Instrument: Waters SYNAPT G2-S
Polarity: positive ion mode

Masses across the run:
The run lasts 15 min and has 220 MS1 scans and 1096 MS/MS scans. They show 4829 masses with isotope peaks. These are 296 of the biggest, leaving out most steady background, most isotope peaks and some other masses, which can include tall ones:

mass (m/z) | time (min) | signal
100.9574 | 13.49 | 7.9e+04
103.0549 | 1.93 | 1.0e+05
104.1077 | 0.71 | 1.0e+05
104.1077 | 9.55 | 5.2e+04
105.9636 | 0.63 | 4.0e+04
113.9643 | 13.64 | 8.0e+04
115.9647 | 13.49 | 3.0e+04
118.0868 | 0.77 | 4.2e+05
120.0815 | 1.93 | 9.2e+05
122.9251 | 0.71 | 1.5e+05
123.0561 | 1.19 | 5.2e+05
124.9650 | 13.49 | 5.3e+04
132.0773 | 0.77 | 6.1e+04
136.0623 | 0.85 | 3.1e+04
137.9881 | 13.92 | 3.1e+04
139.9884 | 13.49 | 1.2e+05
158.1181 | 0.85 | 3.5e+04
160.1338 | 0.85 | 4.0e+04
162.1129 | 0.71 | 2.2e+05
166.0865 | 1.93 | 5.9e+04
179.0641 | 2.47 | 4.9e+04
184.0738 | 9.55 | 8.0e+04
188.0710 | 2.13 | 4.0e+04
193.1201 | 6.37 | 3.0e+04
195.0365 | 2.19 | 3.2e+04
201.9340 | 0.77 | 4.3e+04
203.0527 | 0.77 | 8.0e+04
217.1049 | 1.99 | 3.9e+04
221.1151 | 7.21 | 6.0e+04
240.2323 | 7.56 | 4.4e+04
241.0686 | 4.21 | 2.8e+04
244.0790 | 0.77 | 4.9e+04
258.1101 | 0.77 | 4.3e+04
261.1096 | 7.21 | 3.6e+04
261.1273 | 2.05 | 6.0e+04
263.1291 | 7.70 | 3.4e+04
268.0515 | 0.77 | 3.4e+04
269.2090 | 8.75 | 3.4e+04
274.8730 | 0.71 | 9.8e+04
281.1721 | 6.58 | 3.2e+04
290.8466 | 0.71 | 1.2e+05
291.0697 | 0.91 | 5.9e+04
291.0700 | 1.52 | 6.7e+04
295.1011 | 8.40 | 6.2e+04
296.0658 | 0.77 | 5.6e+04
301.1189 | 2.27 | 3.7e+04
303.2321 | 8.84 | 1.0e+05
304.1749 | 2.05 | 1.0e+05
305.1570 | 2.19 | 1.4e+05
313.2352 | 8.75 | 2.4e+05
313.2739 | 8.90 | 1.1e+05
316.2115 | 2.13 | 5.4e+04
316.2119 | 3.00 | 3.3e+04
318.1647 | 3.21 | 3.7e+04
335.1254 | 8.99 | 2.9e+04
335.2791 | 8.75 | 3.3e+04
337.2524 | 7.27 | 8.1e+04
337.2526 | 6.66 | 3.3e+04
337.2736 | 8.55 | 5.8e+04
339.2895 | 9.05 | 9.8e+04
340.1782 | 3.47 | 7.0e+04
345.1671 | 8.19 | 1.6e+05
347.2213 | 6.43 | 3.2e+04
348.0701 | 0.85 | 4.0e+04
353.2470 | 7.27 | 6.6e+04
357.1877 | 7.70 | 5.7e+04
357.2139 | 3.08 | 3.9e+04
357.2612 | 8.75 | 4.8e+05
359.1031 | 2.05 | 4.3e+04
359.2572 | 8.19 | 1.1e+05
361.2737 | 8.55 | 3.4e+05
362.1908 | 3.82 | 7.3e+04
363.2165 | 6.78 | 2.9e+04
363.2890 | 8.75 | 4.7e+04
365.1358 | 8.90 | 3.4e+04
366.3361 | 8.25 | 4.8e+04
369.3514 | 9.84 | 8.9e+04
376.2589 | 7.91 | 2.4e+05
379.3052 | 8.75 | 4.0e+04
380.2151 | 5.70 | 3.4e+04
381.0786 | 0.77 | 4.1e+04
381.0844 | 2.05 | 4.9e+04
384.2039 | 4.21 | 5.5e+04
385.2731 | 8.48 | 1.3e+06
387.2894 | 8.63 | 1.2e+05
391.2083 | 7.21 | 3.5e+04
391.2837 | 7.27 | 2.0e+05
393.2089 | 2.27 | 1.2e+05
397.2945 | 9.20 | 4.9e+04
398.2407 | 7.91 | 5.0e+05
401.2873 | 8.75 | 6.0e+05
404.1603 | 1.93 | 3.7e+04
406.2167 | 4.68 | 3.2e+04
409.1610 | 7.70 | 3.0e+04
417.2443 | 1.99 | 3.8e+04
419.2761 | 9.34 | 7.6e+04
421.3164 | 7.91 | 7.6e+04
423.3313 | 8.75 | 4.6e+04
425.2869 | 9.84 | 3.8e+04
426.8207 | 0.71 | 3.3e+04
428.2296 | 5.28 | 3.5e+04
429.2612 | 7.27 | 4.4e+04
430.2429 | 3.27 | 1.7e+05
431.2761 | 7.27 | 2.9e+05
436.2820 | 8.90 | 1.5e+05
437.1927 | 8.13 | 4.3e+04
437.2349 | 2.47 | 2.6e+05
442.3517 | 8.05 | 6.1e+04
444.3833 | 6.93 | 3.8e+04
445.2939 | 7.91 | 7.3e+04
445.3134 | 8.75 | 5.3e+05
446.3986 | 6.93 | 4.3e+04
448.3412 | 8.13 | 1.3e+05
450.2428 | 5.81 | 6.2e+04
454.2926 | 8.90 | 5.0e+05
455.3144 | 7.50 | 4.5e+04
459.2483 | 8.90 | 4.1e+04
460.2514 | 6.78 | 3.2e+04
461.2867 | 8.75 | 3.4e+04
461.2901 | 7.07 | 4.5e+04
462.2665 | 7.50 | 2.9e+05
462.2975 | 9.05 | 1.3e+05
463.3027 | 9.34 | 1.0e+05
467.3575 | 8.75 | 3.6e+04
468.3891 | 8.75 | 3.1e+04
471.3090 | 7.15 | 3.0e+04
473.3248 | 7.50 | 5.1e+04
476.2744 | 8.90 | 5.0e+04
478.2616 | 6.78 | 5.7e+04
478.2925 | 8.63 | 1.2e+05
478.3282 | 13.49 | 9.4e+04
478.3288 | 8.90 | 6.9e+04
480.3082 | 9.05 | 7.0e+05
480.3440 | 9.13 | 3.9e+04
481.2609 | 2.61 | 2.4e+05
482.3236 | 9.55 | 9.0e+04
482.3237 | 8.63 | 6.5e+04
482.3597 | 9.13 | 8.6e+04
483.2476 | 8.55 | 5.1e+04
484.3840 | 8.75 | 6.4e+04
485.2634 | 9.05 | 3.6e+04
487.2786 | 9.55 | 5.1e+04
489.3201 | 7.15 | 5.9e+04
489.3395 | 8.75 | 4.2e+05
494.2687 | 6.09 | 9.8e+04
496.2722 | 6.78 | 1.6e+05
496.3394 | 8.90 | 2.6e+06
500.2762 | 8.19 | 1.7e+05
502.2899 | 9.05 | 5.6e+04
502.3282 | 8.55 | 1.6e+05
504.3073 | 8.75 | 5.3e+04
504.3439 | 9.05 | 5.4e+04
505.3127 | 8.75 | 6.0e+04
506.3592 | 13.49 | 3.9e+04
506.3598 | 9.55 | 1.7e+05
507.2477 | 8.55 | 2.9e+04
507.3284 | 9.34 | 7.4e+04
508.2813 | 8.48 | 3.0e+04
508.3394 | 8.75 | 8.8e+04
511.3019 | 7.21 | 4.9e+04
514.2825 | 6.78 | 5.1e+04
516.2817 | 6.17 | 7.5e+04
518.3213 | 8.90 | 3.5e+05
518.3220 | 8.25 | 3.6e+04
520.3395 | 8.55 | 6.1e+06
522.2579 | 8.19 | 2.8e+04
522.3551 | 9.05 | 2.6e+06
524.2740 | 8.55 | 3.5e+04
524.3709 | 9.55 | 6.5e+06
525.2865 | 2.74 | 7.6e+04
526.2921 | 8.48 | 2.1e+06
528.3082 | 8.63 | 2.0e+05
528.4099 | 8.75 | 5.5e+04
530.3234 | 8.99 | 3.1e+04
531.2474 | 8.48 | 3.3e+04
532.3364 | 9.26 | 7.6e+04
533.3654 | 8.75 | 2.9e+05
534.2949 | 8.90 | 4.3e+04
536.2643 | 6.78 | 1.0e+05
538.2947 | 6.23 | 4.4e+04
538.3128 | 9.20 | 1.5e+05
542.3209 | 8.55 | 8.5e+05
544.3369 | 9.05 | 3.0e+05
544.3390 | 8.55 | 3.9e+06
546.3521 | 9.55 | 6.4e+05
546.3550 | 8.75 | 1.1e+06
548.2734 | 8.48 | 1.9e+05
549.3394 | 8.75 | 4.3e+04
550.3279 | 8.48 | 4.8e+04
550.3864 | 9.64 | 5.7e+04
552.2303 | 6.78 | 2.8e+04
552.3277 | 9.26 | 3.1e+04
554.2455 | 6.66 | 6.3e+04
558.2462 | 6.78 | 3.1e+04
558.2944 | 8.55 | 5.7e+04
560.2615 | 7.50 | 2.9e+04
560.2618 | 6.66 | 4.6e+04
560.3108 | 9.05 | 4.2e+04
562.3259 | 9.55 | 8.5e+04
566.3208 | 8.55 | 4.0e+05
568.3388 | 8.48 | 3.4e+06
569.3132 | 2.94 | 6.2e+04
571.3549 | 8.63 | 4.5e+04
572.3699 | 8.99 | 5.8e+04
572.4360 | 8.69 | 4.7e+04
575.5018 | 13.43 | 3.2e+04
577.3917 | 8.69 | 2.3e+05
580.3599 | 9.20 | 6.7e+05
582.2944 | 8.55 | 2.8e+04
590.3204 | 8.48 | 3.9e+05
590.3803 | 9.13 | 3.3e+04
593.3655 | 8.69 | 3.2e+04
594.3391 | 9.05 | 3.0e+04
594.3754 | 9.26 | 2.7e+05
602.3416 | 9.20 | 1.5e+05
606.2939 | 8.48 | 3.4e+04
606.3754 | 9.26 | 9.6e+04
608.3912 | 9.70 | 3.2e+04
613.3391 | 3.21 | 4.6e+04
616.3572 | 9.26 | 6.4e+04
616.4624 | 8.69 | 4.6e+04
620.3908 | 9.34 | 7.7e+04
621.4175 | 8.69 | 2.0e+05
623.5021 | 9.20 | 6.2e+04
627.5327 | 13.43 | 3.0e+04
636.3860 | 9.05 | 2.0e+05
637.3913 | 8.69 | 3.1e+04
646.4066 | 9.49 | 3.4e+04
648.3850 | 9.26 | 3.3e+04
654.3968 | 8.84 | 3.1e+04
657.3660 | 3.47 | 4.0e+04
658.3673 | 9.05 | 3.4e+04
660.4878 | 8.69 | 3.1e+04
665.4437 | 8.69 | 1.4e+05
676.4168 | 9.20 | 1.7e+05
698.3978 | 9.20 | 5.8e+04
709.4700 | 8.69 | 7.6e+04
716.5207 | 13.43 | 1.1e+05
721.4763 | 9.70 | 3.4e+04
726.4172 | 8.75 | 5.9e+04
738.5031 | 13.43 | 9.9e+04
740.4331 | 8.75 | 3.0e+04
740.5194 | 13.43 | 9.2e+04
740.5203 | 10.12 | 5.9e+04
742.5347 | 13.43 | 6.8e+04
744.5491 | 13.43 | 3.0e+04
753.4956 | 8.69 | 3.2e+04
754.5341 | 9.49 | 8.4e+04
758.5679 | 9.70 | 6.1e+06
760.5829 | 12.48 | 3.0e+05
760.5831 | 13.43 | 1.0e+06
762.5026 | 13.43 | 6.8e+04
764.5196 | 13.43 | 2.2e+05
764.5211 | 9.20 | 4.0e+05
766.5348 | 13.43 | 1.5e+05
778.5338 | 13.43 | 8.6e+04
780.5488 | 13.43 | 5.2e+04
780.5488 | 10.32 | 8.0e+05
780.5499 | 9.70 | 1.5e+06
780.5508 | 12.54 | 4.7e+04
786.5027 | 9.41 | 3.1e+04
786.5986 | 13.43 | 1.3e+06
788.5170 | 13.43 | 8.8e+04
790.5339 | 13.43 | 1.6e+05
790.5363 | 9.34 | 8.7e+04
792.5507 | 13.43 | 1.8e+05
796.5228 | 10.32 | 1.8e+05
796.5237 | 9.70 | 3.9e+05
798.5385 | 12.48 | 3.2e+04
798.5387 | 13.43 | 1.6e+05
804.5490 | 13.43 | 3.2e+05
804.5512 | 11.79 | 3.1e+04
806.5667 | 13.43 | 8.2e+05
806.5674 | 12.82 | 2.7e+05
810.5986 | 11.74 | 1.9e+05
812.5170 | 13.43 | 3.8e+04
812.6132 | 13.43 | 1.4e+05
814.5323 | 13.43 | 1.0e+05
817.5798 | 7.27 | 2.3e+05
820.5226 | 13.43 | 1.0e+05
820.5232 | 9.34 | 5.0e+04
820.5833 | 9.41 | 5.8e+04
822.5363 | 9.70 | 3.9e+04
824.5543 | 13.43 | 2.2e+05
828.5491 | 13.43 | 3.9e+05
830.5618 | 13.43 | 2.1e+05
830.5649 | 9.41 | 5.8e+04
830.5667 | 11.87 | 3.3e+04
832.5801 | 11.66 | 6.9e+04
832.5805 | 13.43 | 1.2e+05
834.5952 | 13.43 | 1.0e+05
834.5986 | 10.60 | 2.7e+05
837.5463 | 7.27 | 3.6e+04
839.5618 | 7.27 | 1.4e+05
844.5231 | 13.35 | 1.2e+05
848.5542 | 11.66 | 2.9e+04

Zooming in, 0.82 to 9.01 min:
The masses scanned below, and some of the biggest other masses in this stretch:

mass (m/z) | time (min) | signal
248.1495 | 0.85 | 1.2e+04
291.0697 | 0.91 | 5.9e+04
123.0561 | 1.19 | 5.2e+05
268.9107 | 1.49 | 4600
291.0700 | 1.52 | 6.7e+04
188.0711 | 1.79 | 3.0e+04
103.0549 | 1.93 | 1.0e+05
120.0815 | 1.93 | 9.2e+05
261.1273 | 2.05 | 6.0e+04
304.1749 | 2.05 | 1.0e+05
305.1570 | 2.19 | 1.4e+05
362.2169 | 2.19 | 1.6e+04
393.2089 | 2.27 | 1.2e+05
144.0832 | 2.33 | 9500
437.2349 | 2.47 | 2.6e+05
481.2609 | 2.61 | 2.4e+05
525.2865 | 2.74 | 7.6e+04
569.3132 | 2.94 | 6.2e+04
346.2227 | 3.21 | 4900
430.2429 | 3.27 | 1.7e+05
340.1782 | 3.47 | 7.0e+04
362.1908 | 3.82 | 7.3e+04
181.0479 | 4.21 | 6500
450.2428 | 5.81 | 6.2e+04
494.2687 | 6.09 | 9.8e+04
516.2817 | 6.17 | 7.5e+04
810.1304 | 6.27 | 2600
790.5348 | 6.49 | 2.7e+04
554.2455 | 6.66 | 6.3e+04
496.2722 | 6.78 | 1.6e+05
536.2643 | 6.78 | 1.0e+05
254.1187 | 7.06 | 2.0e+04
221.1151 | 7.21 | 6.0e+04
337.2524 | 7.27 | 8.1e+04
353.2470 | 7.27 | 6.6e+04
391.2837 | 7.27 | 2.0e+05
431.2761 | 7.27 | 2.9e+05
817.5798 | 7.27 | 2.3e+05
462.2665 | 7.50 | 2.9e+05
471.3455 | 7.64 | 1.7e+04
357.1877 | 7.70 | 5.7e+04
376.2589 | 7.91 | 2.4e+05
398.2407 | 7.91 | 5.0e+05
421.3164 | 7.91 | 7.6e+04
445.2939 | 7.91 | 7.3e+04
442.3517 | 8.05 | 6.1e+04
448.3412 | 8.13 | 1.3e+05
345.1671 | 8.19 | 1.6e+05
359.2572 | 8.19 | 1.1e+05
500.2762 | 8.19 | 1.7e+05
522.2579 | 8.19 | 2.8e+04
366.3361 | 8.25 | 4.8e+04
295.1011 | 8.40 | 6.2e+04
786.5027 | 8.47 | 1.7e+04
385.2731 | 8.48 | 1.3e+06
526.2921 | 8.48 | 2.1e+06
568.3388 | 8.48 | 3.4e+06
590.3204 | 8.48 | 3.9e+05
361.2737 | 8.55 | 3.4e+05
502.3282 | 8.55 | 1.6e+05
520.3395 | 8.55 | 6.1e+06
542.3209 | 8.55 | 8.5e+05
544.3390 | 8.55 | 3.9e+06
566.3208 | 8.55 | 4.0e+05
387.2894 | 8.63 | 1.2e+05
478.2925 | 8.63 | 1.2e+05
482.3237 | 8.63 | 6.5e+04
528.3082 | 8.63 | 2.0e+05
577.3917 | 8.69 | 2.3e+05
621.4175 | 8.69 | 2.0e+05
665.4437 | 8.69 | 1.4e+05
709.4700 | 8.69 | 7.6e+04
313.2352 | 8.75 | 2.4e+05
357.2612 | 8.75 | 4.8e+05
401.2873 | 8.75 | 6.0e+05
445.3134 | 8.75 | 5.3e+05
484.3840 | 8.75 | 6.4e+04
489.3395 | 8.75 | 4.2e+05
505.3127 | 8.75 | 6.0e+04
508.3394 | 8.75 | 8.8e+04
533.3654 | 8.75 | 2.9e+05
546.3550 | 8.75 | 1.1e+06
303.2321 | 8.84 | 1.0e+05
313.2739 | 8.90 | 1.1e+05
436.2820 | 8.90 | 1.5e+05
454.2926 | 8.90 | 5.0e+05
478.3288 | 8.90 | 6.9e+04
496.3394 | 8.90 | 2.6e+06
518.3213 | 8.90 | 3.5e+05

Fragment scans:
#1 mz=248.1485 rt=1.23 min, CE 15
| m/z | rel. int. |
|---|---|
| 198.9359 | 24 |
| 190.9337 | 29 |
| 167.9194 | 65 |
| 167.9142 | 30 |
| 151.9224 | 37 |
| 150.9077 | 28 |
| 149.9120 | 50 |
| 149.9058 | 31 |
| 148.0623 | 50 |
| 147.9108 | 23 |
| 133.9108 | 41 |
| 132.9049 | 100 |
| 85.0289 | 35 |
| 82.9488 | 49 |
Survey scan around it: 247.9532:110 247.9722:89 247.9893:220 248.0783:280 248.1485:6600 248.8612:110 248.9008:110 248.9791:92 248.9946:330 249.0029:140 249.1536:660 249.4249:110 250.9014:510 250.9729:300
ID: Tentative composition C11H22NO5+. A better scan would help confirm this. Much of the strong signal is not assigned to this ion.

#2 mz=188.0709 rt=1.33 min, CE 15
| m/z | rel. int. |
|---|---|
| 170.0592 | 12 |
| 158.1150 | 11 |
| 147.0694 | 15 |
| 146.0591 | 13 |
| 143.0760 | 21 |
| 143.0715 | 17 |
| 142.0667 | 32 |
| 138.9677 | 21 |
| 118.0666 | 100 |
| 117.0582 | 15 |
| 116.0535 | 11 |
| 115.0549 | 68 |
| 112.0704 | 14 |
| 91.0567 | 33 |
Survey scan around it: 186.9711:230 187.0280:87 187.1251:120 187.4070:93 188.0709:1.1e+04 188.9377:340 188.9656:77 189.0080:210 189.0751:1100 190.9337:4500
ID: Composition C11H10NO2+; not identified further.
Assigned peaks: 115.0549 C9H7+ (C2H3NO2 lost); 118.0666 C8H8N+ (C3H2O2 lost); 142.0667 C10H8N+ (CH2O2 lost); 147.0694 C9H9NO+•

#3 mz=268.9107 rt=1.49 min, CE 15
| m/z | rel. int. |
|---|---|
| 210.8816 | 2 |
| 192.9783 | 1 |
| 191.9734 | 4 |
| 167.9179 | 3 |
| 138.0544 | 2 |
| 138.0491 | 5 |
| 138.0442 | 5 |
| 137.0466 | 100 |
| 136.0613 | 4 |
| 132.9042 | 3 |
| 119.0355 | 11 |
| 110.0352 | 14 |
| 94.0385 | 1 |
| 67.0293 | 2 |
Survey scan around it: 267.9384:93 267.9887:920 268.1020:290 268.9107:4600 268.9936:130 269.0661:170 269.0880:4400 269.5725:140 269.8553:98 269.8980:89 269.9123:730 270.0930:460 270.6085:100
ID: Formula: undetermined. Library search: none. The spectrum may be mixed.

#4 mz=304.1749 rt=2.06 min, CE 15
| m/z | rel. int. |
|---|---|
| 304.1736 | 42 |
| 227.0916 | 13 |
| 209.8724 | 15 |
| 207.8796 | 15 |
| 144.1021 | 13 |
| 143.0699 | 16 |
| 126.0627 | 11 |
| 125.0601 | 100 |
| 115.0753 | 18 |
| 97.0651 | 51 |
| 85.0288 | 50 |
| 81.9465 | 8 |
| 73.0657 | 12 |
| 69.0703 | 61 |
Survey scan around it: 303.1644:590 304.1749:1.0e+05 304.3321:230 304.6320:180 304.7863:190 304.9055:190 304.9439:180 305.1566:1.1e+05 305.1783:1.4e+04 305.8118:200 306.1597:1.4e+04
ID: CAR 7:1;O2, C14H25NO6, [M+H]+; acylcarnitine by its class-specific fragments.
Assigned peaks: 69.0703 C5H9+; 73.0657 C4H9O+; 85.0288 C4H5O2+; 97.0651 C6H9O+; 115.0753 C6H11O2+ (C8H15NO4 lost); 125.0601 C7H9O2+ (C7H17NO4 lost); 144.1021 C7H14NO2+ (C7H12O4 lost); 304.1736 precursor

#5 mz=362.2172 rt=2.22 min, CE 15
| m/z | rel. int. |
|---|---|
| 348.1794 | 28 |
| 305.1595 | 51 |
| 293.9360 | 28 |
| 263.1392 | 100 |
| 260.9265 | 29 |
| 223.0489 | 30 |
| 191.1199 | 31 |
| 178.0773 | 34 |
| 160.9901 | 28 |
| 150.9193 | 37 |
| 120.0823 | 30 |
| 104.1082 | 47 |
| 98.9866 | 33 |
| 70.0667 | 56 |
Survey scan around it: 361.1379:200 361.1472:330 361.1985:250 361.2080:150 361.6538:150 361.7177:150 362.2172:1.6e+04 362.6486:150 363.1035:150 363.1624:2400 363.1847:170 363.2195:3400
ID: Formula: undetermined. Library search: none.

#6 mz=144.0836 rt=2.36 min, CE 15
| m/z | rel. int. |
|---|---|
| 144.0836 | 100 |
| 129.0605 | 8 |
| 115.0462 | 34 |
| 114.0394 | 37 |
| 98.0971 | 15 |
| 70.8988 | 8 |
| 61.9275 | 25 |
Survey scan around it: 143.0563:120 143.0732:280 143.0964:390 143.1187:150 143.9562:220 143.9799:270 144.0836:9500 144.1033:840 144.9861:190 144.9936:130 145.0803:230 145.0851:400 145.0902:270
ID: Composition C7H14NS+; not identified further. A better scan would help confirm this.

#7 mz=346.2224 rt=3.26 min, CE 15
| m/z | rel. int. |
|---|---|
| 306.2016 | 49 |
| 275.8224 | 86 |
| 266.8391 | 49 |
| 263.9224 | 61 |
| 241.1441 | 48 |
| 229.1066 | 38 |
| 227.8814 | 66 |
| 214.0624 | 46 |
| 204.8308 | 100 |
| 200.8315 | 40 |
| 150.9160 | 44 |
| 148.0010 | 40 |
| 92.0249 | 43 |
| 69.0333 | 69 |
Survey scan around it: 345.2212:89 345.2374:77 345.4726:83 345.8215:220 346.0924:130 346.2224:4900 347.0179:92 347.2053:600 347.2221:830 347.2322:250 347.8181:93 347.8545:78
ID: Formula: undetermined. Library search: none.

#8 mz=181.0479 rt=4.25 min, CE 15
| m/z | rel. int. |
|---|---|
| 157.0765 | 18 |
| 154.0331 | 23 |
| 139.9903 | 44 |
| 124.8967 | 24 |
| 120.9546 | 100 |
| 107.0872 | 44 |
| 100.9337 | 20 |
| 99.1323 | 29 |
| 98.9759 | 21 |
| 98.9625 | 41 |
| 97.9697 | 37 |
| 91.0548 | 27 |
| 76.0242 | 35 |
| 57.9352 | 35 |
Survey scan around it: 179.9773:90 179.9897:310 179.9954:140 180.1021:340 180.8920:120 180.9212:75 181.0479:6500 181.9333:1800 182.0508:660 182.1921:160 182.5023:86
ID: Formula: undetermined. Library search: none.

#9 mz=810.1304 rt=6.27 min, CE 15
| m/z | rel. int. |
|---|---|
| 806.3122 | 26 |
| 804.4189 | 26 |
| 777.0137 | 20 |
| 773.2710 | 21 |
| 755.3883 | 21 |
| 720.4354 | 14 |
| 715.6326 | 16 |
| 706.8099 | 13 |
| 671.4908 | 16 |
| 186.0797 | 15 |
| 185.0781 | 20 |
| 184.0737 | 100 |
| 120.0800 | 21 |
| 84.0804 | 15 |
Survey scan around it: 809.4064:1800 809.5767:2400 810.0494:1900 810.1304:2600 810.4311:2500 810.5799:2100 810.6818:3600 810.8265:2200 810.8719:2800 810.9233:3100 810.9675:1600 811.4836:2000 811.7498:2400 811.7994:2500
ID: Formula: undetermined. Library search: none. The spectrum may be mixed.

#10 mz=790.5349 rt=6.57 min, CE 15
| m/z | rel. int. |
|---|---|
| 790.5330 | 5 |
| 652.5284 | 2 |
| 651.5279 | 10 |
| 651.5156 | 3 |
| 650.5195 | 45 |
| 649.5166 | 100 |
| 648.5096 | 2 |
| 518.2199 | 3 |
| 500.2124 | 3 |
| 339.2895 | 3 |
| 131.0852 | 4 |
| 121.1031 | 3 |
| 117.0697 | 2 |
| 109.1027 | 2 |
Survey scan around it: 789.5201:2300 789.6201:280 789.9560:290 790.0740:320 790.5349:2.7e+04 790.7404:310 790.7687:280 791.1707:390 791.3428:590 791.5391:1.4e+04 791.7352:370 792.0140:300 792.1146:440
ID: [M+H]+ of PE 40:7, C45H76NO8P.

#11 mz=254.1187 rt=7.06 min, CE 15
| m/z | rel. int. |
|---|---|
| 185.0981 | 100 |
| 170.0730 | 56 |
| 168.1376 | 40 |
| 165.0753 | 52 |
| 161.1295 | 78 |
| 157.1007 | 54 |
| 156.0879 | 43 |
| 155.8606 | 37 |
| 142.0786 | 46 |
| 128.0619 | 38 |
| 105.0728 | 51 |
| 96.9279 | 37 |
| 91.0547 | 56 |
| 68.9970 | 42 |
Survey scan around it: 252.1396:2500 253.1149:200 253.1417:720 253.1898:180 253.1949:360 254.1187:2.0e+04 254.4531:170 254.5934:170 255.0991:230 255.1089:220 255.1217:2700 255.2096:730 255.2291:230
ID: Formula: undetermined. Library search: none.

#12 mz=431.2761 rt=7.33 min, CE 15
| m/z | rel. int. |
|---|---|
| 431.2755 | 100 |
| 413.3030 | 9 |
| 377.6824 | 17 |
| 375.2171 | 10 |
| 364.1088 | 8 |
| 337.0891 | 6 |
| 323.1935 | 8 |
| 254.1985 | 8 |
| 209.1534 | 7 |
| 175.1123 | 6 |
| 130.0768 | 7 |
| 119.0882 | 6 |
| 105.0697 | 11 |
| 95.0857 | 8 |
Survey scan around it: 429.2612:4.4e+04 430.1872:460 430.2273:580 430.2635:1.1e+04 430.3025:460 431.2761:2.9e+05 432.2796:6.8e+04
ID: Losses from the precursor: C4H8 to 375.2171. Formula: undetermined. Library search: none.

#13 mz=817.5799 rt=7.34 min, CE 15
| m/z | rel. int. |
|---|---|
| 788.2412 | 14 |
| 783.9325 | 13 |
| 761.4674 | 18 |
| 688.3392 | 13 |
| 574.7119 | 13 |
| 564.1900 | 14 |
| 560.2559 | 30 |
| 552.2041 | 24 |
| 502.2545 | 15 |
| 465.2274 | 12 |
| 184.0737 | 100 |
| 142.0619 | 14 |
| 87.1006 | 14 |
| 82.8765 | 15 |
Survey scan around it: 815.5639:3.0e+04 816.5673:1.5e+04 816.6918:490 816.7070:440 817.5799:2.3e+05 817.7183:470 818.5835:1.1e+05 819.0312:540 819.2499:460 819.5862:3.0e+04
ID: Formula: undetermined. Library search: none.

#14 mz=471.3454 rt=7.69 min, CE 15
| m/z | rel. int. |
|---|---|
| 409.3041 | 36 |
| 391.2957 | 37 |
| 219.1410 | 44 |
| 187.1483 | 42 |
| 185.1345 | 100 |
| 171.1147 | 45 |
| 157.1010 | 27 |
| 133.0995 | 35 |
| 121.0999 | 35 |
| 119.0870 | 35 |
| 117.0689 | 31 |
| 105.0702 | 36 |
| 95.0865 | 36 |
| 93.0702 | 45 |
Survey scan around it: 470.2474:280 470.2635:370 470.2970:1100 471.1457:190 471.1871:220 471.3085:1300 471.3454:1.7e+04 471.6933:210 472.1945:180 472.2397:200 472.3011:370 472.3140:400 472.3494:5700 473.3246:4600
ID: Formula: undetermined. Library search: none.

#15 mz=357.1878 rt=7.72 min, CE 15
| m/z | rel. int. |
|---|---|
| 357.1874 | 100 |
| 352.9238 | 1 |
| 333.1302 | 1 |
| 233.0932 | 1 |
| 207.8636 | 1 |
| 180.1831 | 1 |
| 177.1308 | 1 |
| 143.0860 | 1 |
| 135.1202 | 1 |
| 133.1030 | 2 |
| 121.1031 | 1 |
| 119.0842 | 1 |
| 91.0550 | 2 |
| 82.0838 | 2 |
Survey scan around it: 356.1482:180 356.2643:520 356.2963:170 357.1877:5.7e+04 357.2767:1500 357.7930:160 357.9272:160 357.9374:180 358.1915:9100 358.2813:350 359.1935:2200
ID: Formula: undetermined. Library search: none.

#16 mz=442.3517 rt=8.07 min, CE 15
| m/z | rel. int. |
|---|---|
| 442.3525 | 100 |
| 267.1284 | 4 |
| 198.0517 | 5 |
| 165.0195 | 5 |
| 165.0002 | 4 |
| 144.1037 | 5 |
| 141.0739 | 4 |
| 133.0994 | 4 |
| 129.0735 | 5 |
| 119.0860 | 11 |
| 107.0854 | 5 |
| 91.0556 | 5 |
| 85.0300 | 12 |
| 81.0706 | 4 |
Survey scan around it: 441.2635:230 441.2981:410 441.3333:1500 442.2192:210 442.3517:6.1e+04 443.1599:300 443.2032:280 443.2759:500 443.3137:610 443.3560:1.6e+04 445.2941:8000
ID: Fragments are those of a acylcarnitine. Mass fits CAR 18:1;O, C25H47NO5, as [M+H]+.
Assigned peaks: 81.0706 C6H9+; 91.0556 C7H7+; 107.0854 C8H11+; 119.0860 C9H11+; 144.1037 C7H14NO2+; 442.3525 precursor

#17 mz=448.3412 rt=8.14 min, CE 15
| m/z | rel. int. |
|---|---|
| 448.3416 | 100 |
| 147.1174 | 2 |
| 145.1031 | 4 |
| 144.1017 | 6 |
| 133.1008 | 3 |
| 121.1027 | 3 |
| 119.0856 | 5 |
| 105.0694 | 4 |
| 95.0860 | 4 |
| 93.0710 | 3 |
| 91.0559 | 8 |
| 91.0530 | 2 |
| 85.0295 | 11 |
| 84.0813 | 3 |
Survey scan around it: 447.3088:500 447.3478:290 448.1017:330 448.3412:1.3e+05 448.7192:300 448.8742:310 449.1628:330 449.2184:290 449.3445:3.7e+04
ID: CAR 20:4, C27H45NO4, [M+H]+; acylcarnitine by its class-specific fragments. The chain is known only by its carbons and double bonds.
Assigned peaks: 84.0813 C5H10N+; 85.0295 C4H5O2+; 93.0710 C7H9+; 95.0860 C7H11+; 119.0856 C9H11+; 121.1027 C9H13+; 147.1174 C11H15+; 448.3416 precursor

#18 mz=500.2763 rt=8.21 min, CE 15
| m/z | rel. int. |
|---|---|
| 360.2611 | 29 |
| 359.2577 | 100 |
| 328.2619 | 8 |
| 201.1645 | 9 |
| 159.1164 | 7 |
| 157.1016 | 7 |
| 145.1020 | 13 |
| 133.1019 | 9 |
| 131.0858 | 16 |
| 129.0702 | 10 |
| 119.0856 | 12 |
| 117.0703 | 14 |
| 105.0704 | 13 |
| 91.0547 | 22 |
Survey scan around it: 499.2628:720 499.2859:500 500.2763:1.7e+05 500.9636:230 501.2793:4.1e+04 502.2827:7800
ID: lysophosphatidylethanolamine; LPE 20:5; C25H42NO7P; [M+H]+.
Assigned peaks: 91.0547 C7H7+; 105.0704 C8H9+; 117.0703 C9H9+; 119.0856 C9H11+; 129.0702 C10H9+; 131.0858 C10H11+; 133.1019 C10H13+; 145.1020 C11H13+; 157.1016 C12H13+; 201.1645 C15H21+

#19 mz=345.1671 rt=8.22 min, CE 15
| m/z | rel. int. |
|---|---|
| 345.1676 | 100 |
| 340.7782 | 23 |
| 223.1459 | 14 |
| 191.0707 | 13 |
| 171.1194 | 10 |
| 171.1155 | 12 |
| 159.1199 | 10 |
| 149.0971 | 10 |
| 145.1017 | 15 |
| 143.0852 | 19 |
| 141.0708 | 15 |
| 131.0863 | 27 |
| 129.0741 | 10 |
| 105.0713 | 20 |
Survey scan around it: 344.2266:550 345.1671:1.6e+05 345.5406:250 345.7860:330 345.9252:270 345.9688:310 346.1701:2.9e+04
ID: Formula: undetermined. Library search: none.

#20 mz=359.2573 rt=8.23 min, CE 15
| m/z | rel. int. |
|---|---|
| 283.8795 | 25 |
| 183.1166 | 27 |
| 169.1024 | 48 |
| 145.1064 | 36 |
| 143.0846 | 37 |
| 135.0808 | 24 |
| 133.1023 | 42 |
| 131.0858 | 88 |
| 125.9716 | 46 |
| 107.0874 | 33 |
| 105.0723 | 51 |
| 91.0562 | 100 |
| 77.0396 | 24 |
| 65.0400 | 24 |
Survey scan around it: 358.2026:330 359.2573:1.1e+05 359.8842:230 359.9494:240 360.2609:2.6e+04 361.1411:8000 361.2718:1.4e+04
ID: Tentative composition C23H35O3+. A better scan would help confirm this. Much of the strong signal is not assigned to this ion.

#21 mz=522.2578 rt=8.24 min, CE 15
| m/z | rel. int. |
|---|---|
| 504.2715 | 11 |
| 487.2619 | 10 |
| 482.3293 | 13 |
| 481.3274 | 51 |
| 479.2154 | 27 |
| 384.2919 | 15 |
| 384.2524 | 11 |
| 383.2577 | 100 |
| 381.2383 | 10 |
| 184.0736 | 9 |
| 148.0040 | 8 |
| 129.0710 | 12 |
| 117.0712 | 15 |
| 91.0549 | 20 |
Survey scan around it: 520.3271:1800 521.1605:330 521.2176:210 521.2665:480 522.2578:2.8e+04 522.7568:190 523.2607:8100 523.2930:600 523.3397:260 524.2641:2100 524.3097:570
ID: Elutes with scan 18, and together they fit one molecule, C25H42NO7P, as [M+H]+ there and [M+Na]+ here. So this ion is probably C25H42NNaO7P+.
Assigned peaks: 91.0549 C7H7+; 117.0712 C9H9+; 129.0710 C10H9+

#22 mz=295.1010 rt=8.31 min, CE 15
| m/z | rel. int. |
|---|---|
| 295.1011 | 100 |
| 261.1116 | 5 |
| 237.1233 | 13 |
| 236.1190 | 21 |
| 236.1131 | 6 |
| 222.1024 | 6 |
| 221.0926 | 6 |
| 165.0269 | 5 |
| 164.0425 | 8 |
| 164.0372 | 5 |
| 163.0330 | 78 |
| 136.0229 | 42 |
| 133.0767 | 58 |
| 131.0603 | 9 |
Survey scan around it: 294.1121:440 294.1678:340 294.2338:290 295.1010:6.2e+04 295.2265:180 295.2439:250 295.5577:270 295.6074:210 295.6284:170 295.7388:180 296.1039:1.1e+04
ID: Formula candidates: C16H15N4S+ 0.90. The first would be C16H14N4S as [M+H]+. Assuming C16H15N4S+: fragment formulas: 236.1190 C15H14N3+, 163.0330 C8H7N2S+, 136.0229 C7H6NS+, 133.0767 C8H9N2+, 131.0603 C8H7N2+. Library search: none.

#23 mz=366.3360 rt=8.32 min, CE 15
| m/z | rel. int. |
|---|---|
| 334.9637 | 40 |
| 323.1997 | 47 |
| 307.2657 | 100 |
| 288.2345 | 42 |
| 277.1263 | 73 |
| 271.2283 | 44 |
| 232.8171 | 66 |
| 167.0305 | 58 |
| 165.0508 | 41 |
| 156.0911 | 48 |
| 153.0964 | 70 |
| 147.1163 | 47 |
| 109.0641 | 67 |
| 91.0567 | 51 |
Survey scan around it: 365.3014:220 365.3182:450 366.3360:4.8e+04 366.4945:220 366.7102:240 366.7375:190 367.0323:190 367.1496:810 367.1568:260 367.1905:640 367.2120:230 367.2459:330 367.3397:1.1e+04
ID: Losses from the precursor: C3H9N to 307.2657. Formula: undetermined. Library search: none.

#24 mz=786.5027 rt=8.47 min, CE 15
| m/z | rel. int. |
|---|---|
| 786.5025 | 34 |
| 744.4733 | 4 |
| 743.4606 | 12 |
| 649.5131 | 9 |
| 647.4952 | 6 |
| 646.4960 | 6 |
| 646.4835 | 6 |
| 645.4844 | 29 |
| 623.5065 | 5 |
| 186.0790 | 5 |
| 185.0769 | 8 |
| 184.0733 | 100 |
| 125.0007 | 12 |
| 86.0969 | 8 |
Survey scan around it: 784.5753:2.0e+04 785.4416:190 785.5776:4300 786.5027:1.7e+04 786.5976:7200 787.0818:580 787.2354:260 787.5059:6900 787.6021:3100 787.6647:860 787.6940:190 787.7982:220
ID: Tentative composition C43H74NNaO8P+.
Assigned peaks: 86.0969 C5H12N+; 646.4960 C37H70NNaO4P+ (C6H4O4 lost); 786.5025 precursor

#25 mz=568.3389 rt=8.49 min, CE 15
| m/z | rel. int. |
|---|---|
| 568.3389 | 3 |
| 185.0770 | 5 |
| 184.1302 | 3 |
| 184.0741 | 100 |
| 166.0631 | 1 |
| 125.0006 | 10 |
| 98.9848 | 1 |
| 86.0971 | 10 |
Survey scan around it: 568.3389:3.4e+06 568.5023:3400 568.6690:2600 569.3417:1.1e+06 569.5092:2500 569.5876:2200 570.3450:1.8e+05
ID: Probably LPC 22:6, C30H50NO7P, as [M+H]+.
Assigned peaks: 86.0971 C5H12N+; 125.0006 C2H6O4P+; 184.0741 C5H15NO4P+; 568.3389 precursor

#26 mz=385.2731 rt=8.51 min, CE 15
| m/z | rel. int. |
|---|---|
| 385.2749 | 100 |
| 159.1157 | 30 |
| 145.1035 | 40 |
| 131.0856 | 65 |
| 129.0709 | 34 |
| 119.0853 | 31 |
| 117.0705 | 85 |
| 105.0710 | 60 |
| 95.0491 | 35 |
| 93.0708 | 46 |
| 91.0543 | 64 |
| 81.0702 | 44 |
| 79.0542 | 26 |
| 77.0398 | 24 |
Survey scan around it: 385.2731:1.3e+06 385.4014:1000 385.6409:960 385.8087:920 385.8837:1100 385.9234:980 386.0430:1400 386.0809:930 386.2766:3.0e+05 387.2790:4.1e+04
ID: Composition C25H37O3+; not identified further.
Assigned peaks: 77.0398 C6H5+; 79.0542 C6H7+; 81.0702 C6H9+; 91.0543 C7H7+; 93.0708 C7H9+; 95.0491 C6H7O+; 105.0710 C8H9+; 117.0705 C9H9+; 119.0853 C9H11+; 129.0709 C10H9+; 131.0856 C10H11+; 385.2749 precursor

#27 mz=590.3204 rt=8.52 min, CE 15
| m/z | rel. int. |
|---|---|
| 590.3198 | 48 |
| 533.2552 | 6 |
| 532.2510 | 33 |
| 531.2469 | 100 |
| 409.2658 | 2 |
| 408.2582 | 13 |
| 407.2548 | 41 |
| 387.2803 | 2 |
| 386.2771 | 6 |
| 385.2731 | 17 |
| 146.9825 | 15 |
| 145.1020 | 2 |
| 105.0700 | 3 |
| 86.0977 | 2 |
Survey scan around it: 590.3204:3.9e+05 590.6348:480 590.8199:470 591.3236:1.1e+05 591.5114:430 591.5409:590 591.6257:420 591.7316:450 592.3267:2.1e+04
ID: Elutes with scan 25, and together they fit one molecule, C30H50NO7P, as [M+H]+ there and [M+Na]+ here. That would make the ion C30H50NNaO7P+.

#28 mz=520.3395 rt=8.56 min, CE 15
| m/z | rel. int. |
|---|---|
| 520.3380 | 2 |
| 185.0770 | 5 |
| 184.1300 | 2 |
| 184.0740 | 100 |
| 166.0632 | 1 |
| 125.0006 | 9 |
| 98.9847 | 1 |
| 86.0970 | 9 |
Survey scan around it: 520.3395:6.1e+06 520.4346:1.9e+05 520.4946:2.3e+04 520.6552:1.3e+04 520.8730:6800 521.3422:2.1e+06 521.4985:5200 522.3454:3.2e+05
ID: Probably LPC 18:2, C26H50NO7P, as [M+H]+.
Assigned peaks: 86.0970 C5H12N+; 125.0006 C2H6O4P+; 184.0740 C5H15NO4P+; 520.3380 precursor

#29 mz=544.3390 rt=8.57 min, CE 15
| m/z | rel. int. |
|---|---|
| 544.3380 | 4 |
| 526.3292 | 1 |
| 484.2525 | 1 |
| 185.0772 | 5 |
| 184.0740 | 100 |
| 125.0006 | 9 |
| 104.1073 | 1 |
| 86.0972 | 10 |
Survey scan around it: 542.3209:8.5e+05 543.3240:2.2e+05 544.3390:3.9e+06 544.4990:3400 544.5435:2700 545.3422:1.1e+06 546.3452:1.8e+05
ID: A weak lead: LPC 20:4, C28H50NO7P, [M+H]+.
Assigned peaks: 86.0972 C5H12N+; 125.0006 C2H6O4P+; 184.0740 C5H15NO4P+; 544.3380 precursor

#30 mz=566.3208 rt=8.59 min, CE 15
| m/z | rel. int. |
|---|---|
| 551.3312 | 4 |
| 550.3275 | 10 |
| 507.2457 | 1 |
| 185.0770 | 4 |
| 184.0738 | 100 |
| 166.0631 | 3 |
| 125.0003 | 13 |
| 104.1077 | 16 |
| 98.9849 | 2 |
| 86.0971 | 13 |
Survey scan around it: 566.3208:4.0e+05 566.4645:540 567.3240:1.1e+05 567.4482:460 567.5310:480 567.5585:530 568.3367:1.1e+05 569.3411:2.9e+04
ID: Comes out with scan 29, and the two masses fit one molecule, C28H50NO7P, as [M+H]+ there and [M+Na]+ here. So this ion is probably C28H50NNaO7P+.
Assigned peaks: 86.0971 C5H12N+; 104.1077 C5H14NO+

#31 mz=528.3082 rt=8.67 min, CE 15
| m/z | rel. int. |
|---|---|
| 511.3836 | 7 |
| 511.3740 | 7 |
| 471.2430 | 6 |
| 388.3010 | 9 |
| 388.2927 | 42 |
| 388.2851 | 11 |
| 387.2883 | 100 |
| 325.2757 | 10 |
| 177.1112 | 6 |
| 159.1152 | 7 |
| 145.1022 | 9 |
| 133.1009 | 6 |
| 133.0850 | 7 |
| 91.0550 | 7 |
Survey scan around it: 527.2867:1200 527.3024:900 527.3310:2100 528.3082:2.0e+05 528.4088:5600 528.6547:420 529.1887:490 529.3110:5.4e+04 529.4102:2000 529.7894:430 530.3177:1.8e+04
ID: Tentative composition C27H47NO7P+. A better scan would help confirm this.

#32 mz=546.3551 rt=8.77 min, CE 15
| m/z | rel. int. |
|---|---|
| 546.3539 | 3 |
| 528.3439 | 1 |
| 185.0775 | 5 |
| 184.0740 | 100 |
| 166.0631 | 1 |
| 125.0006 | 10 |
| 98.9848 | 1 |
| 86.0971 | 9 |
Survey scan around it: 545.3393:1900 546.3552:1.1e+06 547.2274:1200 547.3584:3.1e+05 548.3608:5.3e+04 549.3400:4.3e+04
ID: Probably LPC 20:3, C28H52NO7P, as [M+H]+.
Assigned peaks: 86.0971 C5H12N+; 125.0006 C2H6O4P+; 184.0740 C5H15NO4P+; 546.3539 precursor

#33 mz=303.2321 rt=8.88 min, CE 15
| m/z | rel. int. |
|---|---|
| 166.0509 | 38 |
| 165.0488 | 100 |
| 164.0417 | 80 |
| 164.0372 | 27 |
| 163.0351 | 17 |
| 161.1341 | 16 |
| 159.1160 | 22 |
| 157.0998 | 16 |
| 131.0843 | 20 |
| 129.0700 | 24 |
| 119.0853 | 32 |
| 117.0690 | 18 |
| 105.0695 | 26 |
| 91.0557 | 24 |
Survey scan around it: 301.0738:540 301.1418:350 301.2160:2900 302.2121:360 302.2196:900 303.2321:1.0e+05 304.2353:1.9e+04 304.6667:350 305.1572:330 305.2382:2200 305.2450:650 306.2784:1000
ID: Composition C20H31O2+; not identified further. A better scan would help confirm this. Much of the strong signal is not assigned to this ion.

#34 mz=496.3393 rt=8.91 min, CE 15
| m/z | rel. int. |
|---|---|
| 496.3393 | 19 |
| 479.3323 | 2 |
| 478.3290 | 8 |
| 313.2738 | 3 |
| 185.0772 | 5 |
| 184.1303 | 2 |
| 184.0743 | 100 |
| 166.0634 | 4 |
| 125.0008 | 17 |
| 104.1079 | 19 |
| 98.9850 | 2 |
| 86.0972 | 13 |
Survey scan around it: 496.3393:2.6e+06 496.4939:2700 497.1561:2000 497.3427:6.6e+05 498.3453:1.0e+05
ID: lysophosphatidylcholine; LPC 16:0; C24H50NO7P; [M+H]+.
Assigned peaks: 86.0972 C5H12N+; 104.1079 C5H14NO+; 125.0008 C2H6O4P+; 166.0634 C5H13NO3P+; 184.0743 C5H15NO4P+; 496.3393 precursor

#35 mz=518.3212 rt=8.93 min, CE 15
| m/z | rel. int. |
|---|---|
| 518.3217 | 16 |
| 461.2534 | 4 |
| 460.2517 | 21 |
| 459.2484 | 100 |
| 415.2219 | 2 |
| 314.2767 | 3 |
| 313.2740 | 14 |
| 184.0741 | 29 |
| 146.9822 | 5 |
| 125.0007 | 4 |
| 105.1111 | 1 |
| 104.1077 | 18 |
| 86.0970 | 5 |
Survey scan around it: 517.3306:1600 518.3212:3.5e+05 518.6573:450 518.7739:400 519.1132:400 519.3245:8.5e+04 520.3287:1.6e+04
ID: Appears at about the same time as scan 34, and together they fit one molecule, C24H50NO7P, as [M+H]+ there and [M+Na]+ here. That would make the ion C24H50NNaO7P+.

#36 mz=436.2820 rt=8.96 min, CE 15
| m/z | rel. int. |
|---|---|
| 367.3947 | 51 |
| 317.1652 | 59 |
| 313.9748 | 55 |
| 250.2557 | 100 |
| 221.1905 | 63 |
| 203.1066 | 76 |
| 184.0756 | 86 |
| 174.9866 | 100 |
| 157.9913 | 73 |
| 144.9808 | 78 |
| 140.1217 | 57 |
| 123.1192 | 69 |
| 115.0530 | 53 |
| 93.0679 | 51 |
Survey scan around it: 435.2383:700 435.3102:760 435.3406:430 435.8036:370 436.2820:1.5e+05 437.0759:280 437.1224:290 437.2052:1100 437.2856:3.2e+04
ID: Tentative composition C21H43NO6P+. This ion alone may not settle the call. Much of the strong signal is not assigned to this ion.

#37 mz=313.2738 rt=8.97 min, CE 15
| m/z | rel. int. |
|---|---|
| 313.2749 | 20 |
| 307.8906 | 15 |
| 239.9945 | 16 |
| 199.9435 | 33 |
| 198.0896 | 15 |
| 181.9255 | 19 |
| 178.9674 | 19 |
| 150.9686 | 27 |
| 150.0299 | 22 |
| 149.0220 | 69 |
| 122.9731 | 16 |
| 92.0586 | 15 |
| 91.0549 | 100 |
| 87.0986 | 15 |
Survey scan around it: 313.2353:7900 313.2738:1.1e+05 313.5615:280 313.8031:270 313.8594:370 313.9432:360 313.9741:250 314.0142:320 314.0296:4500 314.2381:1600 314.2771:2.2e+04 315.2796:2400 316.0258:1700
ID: Tentative composition C19H37O3+. May be an in-source fragment.

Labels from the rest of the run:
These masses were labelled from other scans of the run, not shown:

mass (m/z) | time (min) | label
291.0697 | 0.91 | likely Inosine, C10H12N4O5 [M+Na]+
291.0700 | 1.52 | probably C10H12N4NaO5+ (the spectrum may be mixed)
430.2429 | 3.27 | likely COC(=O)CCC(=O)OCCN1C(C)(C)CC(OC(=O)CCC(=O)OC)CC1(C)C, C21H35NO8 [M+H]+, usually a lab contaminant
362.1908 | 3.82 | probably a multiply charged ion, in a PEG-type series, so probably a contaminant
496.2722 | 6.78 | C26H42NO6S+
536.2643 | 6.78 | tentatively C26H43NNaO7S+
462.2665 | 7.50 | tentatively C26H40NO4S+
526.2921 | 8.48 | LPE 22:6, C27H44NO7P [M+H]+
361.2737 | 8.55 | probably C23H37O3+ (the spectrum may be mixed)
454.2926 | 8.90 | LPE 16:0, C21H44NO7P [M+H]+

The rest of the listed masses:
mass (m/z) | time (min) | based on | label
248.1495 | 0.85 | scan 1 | tentatively C11H22NO5+ (the spectrum may be mixed)
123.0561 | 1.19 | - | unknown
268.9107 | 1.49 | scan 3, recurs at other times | unknown (perhaps background, or a peak's tail)
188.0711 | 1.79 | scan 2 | C11H10NO2+
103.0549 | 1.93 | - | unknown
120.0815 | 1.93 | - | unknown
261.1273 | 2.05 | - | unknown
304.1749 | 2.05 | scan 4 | CAR 7:1;O2, C14H25NO6 [M+H]+
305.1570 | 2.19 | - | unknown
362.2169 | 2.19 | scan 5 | unknown
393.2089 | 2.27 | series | probably an ethoxylated polymer, in a series 44.026 Da apart in neutral mass
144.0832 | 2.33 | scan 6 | probably C7H14NS+
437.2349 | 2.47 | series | probably an ethoxylated polymer, in a series 44.026 Da apart in neutral mass
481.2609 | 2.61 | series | probably an ethoxylated polymer, in a series 44.026 Da apart in neutral mass
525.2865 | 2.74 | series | probably an ethoxylated polymer, in a series 44.026 Da apart in neutral mass
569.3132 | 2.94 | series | probably an ethoxylated polymer, in a series 44.026 Da apart in neutral mass
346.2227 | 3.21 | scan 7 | unknown
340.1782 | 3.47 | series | probably an ethoxylated polymer, in a series 44.026 Da apart in neutral mass
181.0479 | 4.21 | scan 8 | unknown
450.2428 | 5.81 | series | probably an ethoxylated polymer, in a series 44.026 Da apart in neutral mass
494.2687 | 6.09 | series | probably an ethoxylated polymer, in a series 44.026 Da apart in neutral mass
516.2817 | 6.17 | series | probably an ethoxylated polymer, in a series 44.026 Da apart in neutral mass
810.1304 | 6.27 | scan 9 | unknown
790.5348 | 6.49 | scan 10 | PE 40:7, C45H76NO8P [M+H]+
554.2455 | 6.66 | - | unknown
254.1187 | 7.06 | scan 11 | unknown
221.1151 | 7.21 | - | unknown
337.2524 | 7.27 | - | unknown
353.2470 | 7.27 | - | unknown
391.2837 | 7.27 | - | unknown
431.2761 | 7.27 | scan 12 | unknown
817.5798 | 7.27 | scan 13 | unknown
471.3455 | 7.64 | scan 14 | unknown
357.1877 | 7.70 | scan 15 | unknown
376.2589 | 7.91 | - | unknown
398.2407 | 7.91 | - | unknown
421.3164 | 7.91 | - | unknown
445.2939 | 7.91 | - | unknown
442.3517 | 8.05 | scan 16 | CAR 18:1;O, C25H47NO5 [M+H]+
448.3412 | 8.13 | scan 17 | CAR 20:4, C27H45NO4 [M+H]+
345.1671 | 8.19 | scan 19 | unknown
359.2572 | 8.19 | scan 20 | tentatively C23H35O3+ (the spectrum may be mixed)
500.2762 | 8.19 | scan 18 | LPE 20:5, C25H42NO7P [M+H]+
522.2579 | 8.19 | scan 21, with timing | probably [M+Na]+ of the molecule that gives 500.2762 (LPE 20:5)
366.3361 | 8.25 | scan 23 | unknown
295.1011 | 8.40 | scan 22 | unknown
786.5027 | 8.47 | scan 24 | tentatively C43H74NNaO8P+
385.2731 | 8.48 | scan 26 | C25H37O3+
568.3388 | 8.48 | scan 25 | likely LPC 22:6, C30H50NO7P [M+H]+
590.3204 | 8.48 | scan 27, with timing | probably [M+Na]+ of the molecule that gives 568.3388 (likely LPC 22:6)
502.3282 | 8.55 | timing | probably [M+H-H2O]+ of the molecule that gives 520.3395 (likely LPC 18:2)
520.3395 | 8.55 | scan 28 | likely LPC 18:2, C26H50NO7P [M+H]+
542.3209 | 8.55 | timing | probably [M+Na]+ of the molecule that gives 520.3395 (likely LPC 18:2)
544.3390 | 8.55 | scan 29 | tentatively LPC 20:4, C28H50NO7P [M+H]+
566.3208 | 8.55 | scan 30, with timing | probably [M+Na]+ of the molecule that gives 544.3390 (tentatively LPC 20:4)
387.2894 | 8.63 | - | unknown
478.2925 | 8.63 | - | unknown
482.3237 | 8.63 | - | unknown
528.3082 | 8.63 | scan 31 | tentatively C27H47NO7P+
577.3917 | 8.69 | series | probably an ethoxylated polymer, in a series 44.026 Da apart in neutral mass
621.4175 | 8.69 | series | probably an ethoxylated polymer, in a series 44.026 Da apart in neutral mass
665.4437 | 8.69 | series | probably an ethoxylated polymer, in a series 44.026 Da apart in neutral mass
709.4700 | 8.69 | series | probably an ethoxylated polymer, in a series 44.026 Da apart in neutral mass
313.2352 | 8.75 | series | probably an ethoxylated polymer, in a series 44.026 Da apart in neutral mass
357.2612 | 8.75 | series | probably an ethoxylated polymer, in a series 44.026 Da apart in neutral mass
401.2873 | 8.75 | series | probably an ethoxylated polymer, in a series 44.026 Da apart in neutral mass
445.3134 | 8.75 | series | probably an ethoxylated polymer, in a series 44.026 Da apart in neutral mass
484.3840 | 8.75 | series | probably an ethoxylated polymer, in a series 44.026 Da apart in neutral mass
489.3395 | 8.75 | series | probably an ethoxylated polymer, in a series 44.026 Da apart in neutral mass
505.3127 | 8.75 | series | probably an ethoxylated polymer, in a series 44.026 Da apart in neutral mass
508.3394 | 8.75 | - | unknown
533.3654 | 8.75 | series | probably an ethoxylated polymer, in a series 44.026 Da apart in neutral mass
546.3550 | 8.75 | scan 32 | likely LPC 20:3, C28H52NO7P [M+H]+
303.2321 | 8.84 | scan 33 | probably C20H31O2+ (the spectrum may be mixed)
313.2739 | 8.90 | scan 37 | tentatively C19H37O3+
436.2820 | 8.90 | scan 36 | tentatively C21H43NO6P+ (the spectrum may be mixed)
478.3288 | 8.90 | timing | probably [M+H-H2O]+ of the molecule that gives 496.3394 (LPC 16:0)
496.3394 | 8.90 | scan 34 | LPC 16:0, C24H50NO7P [M+H]+
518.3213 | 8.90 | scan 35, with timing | probably [M+Na]+ of the molecule that gives 496.3394 (LPC 16:0)

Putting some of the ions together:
- At 8.19 min, 2 masses probably come from one molecule, LPE 20:5 (C25H42NO7P): 500.2762 [M+H]+ and 522.2579 [M+Na]+.
- At 8.48 min, 2 masses probably come from one molecule, likely LPC 22:6 (C30H50NO7P): 568.3388 [M+H]+ and 590.3204 [M+Na]+.
- At 8.55 min, 3 masses probably come from one molecule, likely LPC 18:2 (C26H50NO7P): 520.3395 [M+H]+, 542.3209 [M+Na]+ and 502.3282 [M+H-H2O]+.
- At 8.55 min, 2 masses probably come from one molecule, tentatively LPC 20:4 (C28H50NO7P): 544.3390 [M+H]+ and 566.3208 [M+Na]+.
- At 8.90 min, 3 masses probably come from one molecule, LPC 16:0 (C24H50NO7P): 496.3394 [M+H]+, 518.3213 [M+Na]+ and 478.3288 [M+H-H2O]+.